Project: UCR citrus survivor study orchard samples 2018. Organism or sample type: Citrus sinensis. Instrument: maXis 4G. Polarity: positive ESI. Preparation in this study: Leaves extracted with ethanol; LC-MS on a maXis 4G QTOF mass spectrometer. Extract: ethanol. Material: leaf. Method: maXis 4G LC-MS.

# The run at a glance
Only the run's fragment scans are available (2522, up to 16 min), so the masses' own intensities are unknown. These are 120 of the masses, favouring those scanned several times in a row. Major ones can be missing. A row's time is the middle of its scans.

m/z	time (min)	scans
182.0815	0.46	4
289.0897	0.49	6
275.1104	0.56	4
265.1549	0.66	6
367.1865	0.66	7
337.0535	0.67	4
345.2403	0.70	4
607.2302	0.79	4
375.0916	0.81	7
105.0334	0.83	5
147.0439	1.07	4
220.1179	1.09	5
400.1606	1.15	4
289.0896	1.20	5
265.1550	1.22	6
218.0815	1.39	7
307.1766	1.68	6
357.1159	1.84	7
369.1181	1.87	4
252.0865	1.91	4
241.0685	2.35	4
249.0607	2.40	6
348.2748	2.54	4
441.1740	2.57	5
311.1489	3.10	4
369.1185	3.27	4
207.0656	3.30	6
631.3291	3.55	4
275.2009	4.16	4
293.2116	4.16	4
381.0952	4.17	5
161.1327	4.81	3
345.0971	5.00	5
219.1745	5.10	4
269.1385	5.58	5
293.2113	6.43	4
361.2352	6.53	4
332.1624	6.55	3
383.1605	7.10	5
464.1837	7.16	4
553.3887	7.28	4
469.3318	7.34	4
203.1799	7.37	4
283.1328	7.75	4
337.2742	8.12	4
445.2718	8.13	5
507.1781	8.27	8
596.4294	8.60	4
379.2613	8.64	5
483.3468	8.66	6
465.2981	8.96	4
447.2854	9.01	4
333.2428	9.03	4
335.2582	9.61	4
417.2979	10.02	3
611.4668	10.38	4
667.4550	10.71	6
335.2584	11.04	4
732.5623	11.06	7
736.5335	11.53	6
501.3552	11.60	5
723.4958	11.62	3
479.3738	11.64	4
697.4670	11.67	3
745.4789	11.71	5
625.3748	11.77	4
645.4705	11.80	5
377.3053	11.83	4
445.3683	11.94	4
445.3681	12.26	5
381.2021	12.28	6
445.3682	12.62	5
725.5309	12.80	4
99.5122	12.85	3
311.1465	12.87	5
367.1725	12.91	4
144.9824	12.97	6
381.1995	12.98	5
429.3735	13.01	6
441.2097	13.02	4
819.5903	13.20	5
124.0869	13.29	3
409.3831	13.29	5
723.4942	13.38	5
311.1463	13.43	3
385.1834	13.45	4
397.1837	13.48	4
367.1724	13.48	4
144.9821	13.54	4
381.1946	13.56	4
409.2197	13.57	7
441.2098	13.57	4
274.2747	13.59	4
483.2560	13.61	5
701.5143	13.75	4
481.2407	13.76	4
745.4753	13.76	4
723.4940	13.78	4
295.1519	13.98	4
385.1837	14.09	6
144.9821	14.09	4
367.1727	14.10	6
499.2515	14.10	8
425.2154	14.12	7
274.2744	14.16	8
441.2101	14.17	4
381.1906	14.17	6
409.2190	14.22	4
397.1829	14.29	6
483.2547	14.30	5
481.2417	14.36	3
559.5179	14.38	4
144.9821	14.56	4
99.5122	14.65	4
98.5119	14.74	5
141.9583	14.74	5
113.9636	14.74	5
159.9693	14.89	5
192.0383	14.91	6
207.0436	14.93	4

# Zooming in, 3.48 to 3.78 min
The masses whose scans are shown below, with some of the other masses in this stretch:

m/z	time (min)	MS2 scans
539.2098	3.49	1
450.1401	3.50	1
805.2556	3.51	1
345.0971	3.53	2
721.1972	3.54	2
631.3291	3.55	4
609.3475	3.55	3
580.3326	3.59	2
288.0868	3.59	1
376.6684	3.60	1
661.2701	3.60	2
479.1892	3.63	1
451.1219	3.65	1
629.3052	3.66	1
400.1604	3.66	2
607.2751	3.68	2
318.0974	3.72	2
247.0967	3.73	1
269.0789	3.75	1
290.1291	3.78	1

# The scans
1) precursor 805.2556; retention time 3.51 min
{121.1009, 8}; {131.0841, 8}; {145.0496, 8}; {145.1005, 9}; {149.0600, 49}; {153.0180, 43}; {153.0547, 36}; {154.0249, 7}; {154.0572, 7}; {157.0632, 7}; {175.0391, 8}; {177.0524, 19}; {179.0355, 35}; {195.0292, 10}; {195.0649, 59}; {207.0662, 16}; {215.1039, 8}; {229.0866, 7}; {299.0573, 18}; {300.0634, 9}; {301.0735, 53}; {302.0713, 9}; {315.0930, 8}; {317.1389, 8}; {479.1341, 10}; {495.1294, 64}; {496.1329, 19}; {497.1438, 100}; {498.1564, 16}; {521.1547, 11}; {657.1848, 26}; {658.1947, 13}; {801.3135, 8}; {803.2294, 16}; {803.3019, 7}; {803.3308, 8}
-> Fragments with one fitting formula: 153.0547 C8H9O3+, 145.0496 C6H9O4+, 121.1009 C9H13+.

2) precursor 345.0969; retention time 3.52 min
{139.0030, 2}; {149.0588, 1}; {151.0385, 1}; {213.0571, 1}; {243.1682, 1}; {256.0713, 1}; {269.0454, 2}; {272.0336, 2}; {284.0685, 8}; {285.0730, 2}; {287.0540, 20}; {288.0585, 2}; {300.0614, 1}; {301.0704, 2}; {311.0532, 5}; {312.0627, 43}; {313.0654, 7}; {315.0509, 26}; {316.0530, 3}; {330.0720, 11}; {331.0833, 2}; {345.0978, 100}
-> Ion C18H17O7+, likely [M+H]+ of C18H16O7; structure open.
Peak assignments:
- 269.0454: C15H9O5+
- 284.0685: C16H12O5+•
- 287.0540: C15H11O6+
- 312.0627: C17H12O6+•
- 315.0509: C16H11O7+
- 345.0978: precursor
Candidates for C18H16O7 [M+H]+, with the chance of each:
- Cirsilineol, COc1cc(-c2cc(=O)c3c(O)c(OC)c(OC)cc3o2)ccc1O, p=0.22
- Eupatorin, COc1ccc(-c2cc(=O)c3c(O)c(OC)c(OC)cc3o2)cc1O, p=0.12
- something else, p=0.66

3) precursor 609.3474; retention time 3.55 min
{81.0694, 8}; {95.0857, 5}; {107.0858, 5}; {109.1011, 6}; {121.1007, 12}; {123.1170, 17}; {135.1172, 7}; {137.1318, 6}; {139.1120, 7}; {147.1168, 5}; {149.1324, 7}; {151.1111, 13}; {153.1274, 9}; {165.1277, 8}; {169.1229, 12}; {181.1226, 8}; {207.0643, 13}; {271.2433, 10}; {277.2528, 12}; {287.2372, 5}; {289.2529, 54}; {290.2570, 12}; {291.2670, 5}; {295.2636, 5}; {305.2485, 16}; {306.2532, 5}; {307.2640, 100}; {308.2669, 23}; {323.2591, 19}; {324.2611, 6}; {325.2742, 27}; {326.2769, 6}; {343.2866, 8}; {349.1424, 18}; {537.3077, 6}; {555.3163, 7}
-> Ion C29H53O13+, likely [M+H]+ of C29H52O13; structure open. This ion alone may not settle the call.
Peak assignments:
- 81.0694: C6H9+
- 95.0857: C7H11+
- 107.0858: C8H11+
- 109.1011: C8H13+
- 121.1007: C9H13+
- 123.1170: C9H15+
- 135.1172: C10H15+
- 137.1318: C10H17+
- 139.1120: C9H15O+
- 147.1168: C11H15+
- 149.1324: C11H17+
- 151.1111: C10H15O+
- 153.1274: C10H17O+
- 165.1277: C11H17O+
- 169.1229: C10H17O2+
- 181.1226: C11H17O2+
- 207.0643: C11H11O4+
- 271.2433: C20H31+
- 277.2528: C19H33O+
- 287.2372: C20H31O+
- 289.2529: C20H33O+
- 295.2636: C19H35O2+
- 305.2485: C20H33O2+
- 307.2640: C20H35O2+
- 323.2591: C20H35O3+
- 325.2742: C20H37O3+
- 537.3077: C29H45O9+
- 555.3163: C29H47O10+

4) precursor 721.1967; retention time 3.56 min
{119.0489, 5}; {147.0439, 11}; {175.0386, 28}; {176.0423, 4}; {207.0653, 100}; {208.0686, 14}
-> Ion formula probably C33H37O18+.
Peak assignments:
- 119.0489: C8H7O+
- 147.0439: C9H7O2+
- 175.0386: C10H7O3+
- 207.0653: C11H11O4+

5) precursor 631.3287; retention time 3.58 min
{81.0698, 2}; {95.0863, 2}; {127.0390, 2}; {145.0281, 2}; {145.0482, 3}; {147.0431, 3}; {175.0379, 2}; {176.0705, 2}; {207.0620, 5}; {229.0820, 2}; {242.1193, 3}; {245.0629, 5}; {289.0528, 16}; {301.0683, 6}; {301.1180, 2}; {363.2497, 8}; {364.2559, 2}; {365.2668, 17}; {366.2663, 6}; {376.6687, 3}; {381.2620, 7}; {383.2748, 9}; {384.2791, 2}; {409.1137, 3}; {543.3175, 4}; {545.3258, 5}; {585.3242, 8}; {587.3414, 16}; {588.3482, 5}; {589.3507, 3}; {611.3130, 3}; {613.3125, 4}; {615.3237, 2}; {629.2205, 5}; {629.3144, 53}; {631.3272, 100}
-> Comes out with scan 3, and together they fit one molecule, C29H52O13, as [M+H]+ there and [M+Na]+ here. So this ion is probably C29H52NaO13+.
Peak assignments:
- 95.0863: C7H11+
- 145.0281: C9H5O2+
- 147.0431: C9H7O2+
- 207.0620: C9H12NaO4+
- 245.0629: C8H14NaO7+
- 289.0528: C9H14NaO9+
- 363.2497: C20H36NaO4+
- 365.2668: C20H38NaO4+
- 381.2620: C20H38NaO5+
- 543.3175: C28H47O10+
- 585.3242: C28H50NaO11+
- 587.3414: C28H52NaO11+
- 631.3272: precursor

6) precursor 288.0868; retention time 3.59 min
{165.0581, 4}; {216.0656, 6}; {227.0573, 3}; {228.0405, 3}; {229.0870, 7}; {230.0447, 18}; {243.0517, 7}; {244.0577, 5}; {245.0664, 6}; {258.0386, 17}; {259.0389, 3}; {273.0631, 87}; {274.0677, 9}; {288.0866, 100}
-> Ion C15H14NO5+, likely [M+H]+ of C15H13NO5; structure open.
Peak assignments:
- 216.0656: C12H10NO3+
- 229.0870: C14H13O3+
- 230.0447: C12H8NO4+
- 273.0631: C14H11NO5+•
- 288.0866: precursor

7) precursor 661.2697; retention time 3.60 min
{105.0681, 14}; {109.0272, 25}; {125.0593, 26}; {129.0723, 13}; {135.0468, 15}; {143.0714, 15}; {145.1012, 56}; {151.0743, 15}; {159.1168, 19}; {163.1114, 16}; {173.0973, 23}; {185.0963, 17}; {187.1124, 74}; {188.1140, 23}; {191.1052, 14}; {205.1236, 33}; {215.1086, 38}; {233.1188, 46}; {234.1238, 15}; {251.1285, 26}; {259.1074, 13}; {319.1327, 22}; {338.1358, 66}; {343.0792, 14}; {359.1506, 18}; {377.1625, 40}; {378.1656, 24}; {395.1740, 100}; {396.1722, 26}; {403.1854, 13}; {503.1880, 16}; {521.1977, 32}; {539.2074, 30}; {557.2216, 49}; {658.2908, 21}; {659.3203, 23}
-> Fragments with one fitting formula: 159.1168 C12H15+, 145.1012 C11H13+.

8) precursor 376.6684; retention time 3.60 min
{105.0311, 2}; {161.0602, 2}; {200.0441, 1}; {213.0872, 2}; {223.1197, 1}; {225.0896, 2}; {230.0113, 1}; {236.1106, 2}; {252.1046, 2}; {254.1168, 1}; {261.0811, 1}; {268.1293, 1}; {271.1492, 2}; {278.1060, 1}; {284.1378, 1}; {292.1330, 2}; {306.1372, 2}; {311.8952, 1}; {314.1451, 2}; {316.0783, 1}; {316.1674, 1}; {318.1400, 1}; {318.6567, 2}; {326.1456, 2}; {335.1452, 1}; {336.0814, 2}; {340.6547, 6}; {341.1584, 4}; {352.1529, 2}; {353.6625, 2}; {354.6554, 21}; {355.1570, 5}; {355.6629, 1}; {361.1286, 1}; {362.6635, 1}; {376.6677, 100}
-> Likely inorganic or metal-containing ion. This scan alone may not settle the call.

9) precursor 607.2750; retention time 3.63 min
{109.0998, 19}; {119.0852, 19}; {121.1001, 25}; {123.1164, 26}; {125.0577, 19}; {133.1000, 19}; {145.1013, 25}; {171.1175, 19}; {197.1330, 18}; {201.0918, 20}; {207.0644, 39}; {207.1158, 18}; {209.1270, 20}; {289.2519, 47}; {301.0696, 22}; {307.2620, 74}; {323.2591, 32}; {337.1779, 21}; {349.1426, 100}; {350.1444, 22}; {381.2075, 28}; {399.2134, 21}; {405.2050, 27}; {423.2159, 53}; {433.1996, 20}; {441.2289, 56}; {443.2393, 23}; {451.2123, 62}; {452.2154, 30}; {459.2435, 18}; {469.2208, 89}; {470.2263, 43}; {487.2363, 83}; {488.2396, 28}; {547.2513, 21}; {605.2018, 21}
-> Ion formula probably C31H43O12+.

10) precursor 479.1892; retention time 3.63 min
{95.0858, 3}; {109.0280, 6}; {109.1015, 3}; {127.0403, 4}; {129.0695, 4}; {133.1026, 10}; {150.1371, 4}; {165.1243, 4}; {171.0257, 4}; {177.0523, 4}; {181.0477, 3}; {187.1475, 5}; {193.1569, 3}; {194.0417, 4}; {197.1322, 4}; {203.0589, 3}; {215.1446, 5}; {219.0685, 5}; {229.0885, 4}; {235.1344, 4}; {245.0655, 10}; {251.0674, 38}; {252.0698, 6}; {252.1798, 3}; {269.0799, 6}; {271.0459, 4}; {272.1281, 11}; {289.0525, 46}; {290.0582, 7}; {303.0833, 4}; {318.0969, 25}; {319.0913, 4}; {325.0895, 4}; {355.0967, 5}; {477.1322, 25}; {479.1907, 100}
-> Ion formula probably C22H32NaO10+.
Peak assignments:
- 95.0858: C7H11+
- 109.0280: C6H5O2+
- 109.1015: C8H13+
- 129.0695: C10H9+
- 165.1243: C9H18NaO+
- 171.0257: C5H8NaO5+
- 177.0523: C8H10NaO3+
- 181.0477: C7H10NaO4+
- 187.1475: C14H19+
- 193.1569: C11H22NaO+
- 197.1322: C15H17+
- 245.0655: C10H13O7+
- 271.0459: C11H11O8+
- 289.0525: C9H14NaO9+
- 303.0833: C14H16NaO6+
- 325.0895: C13H18NaO8+
- 479.1907: precursor

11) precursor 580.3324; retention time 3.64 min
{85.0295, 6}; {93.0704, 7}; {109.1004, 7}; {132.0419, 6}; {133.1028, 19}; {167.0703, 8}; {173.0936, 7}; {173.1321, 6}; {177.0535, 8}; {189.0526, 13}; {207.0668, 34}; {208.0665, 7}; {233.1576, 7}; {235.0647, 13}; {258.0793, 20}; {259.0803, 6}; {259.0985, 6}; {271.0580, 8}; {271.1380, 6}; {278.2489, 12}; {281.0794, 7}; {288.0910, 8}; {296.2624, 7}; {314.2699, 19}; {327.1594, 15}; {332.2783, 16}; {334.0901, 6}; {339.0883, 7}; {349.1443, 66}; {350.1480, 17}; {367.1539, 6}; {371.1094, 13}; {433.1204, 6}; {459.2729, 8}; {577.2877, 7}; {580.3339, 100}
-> Ion formula probably C27H50NO12+. This scan alone may not settle the call.

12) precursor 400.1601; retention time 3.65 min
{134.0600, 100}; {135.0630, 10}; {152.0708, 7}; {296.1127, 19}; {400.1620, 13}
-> Ion formula probably C18H26NO9+.
Peak assignments:
- 134.0600: C8H8NO+
- 152.0708: C8H10NO2+
- 296.1127: C14H18NO6+
- 400.1620: precursor
Candidates for C18H25NO9 [M+H]+, with the chance of each:
- CNc1ccccc1C(=O)OCC1OC(OC(C)(C)C(=O)O)C(O)C(O)C1O (in silico), p=0.11
- something else, p=0.89

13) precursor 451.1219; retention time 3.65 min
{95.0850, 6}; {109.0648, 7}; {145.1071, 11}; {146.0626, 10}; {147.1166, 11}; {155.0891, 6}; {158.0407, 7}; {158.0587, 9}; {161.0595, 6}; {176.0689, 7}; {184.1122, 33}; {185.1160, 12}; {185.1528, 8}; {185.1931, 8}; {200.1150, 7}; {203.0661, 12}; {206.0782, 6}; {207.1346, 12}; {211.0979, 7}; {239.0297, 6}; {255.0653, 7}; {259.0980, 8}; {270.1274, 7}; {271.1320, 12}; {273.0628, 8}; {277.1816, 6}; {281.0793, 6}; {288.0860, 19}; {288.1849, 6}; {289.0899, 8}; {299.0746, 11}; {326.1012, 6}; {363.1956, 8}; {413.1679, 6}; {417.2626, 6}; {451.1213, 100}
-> Ion formula probably C19H24NaO11+. This scan alone may not settle the call.

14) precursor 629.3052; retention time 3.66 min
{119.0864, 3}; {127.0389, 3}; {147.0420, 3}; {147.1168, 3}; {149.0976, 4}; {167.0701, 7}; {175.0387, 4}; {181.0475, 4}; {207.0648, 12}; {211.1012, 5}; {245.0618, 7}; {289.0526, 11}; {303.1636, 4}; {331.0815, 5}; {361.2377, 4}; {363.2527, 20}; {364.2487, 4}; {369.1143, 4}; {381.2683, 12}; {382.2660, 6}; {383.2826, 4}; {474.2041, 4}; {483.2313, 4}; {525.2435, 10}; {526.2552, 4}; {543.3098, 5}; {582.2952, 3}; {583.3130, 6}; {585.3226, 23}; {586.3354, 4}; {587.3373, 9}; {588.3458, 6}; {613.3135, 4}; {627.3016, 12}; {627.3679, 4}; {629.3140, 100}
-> Fragments with one fitting formula: 147.1168 C11H15+, 127.0389 C6H7O3+.

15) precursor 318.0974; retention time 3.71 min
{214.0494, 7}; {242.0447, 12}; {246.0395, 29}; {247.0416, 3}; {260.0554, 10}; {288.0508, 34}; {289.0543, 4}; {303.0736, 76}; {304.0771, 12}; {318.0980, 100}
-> Composition C16H16NO6+; not identified further.
Peak assignments:
- 214.0494: C12H8NO3+
- 242.0447: C13H8NO4+
- 246.0395: C12H8NO5+
- 260.0554: C13H10NO5+
- 288.0508: C14H10NO6+
- 303.0736: C15H13NO6+•
- 318.0980: precursor

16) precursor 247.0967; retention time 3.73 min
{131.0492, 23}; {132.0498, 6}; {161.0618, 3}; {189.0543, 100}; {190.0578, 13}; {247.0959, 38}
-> Ion formula probably C14H15O4+. This ion alone may not settle the call.
Peak assignments:
- 131.0492: C9H7O+
- 189.0543: C11H9O3+
- 247.0959: precursor

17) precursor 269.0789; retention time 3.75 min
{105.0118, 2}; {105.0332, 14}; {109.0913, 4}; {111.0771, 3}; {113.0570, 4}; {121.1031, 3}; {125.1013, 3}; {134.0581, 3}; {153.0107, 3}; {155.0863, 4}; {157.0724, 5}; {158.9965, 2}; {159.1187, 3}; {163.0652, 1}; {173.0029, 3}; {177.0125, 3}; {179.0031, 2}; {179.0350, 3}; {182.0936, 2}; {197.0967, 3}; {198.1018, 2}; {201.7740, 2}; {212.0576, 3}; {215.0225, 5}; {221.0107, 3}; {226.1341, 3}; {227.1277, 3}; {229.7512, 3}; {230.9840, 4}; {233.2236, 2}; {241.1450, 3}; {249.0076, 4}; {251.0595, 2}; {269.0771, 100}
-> Ion formula probably C14H14NaO4+. This scan alone may not settle the call.

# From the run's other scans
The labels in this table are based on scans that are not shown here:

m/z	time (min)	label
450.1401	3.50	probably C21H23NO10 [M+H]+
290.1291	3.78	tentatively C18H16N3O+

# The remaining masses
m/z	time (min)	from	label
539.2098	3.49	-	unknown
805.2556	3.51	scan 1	unknown
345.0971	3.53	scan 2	probably C18H16O7 [M+H]+
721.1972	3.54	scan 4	tentatively C33H37O18+
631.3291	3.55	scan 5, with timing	probably [M+Na]+ of the molecule that gives 609.3475 (C29H52O13)
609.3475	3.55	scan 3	probably C29H52O13 [M+H]+
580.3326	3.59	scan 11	tentatively C27H50NO12+
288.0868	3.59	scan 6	probably C15H13NO5 [M+H]+
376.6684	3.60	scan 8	probably an inorganic or metal-containing ion
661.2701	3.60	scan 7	unknown
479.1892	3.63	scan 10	tentatively C22H32NaO10+
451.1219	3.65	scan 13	tentatively C19H24NaO11+
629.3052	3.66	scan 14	unknown
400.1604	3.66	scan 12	tentatively C18H26NO9+
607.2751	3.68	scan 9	tentatively C31H43O12+
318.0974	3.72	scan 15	C16H16NO6+
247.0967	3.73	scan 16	tentatively C14H15O4+
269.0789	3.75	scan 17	tentatively C14H14NaO4+

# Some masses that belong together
- At 3.55 min, 2 masses probably come from one molecule, C29H52O13: 609.3475 [M+H]+ and 631.3291 [M+Na]+.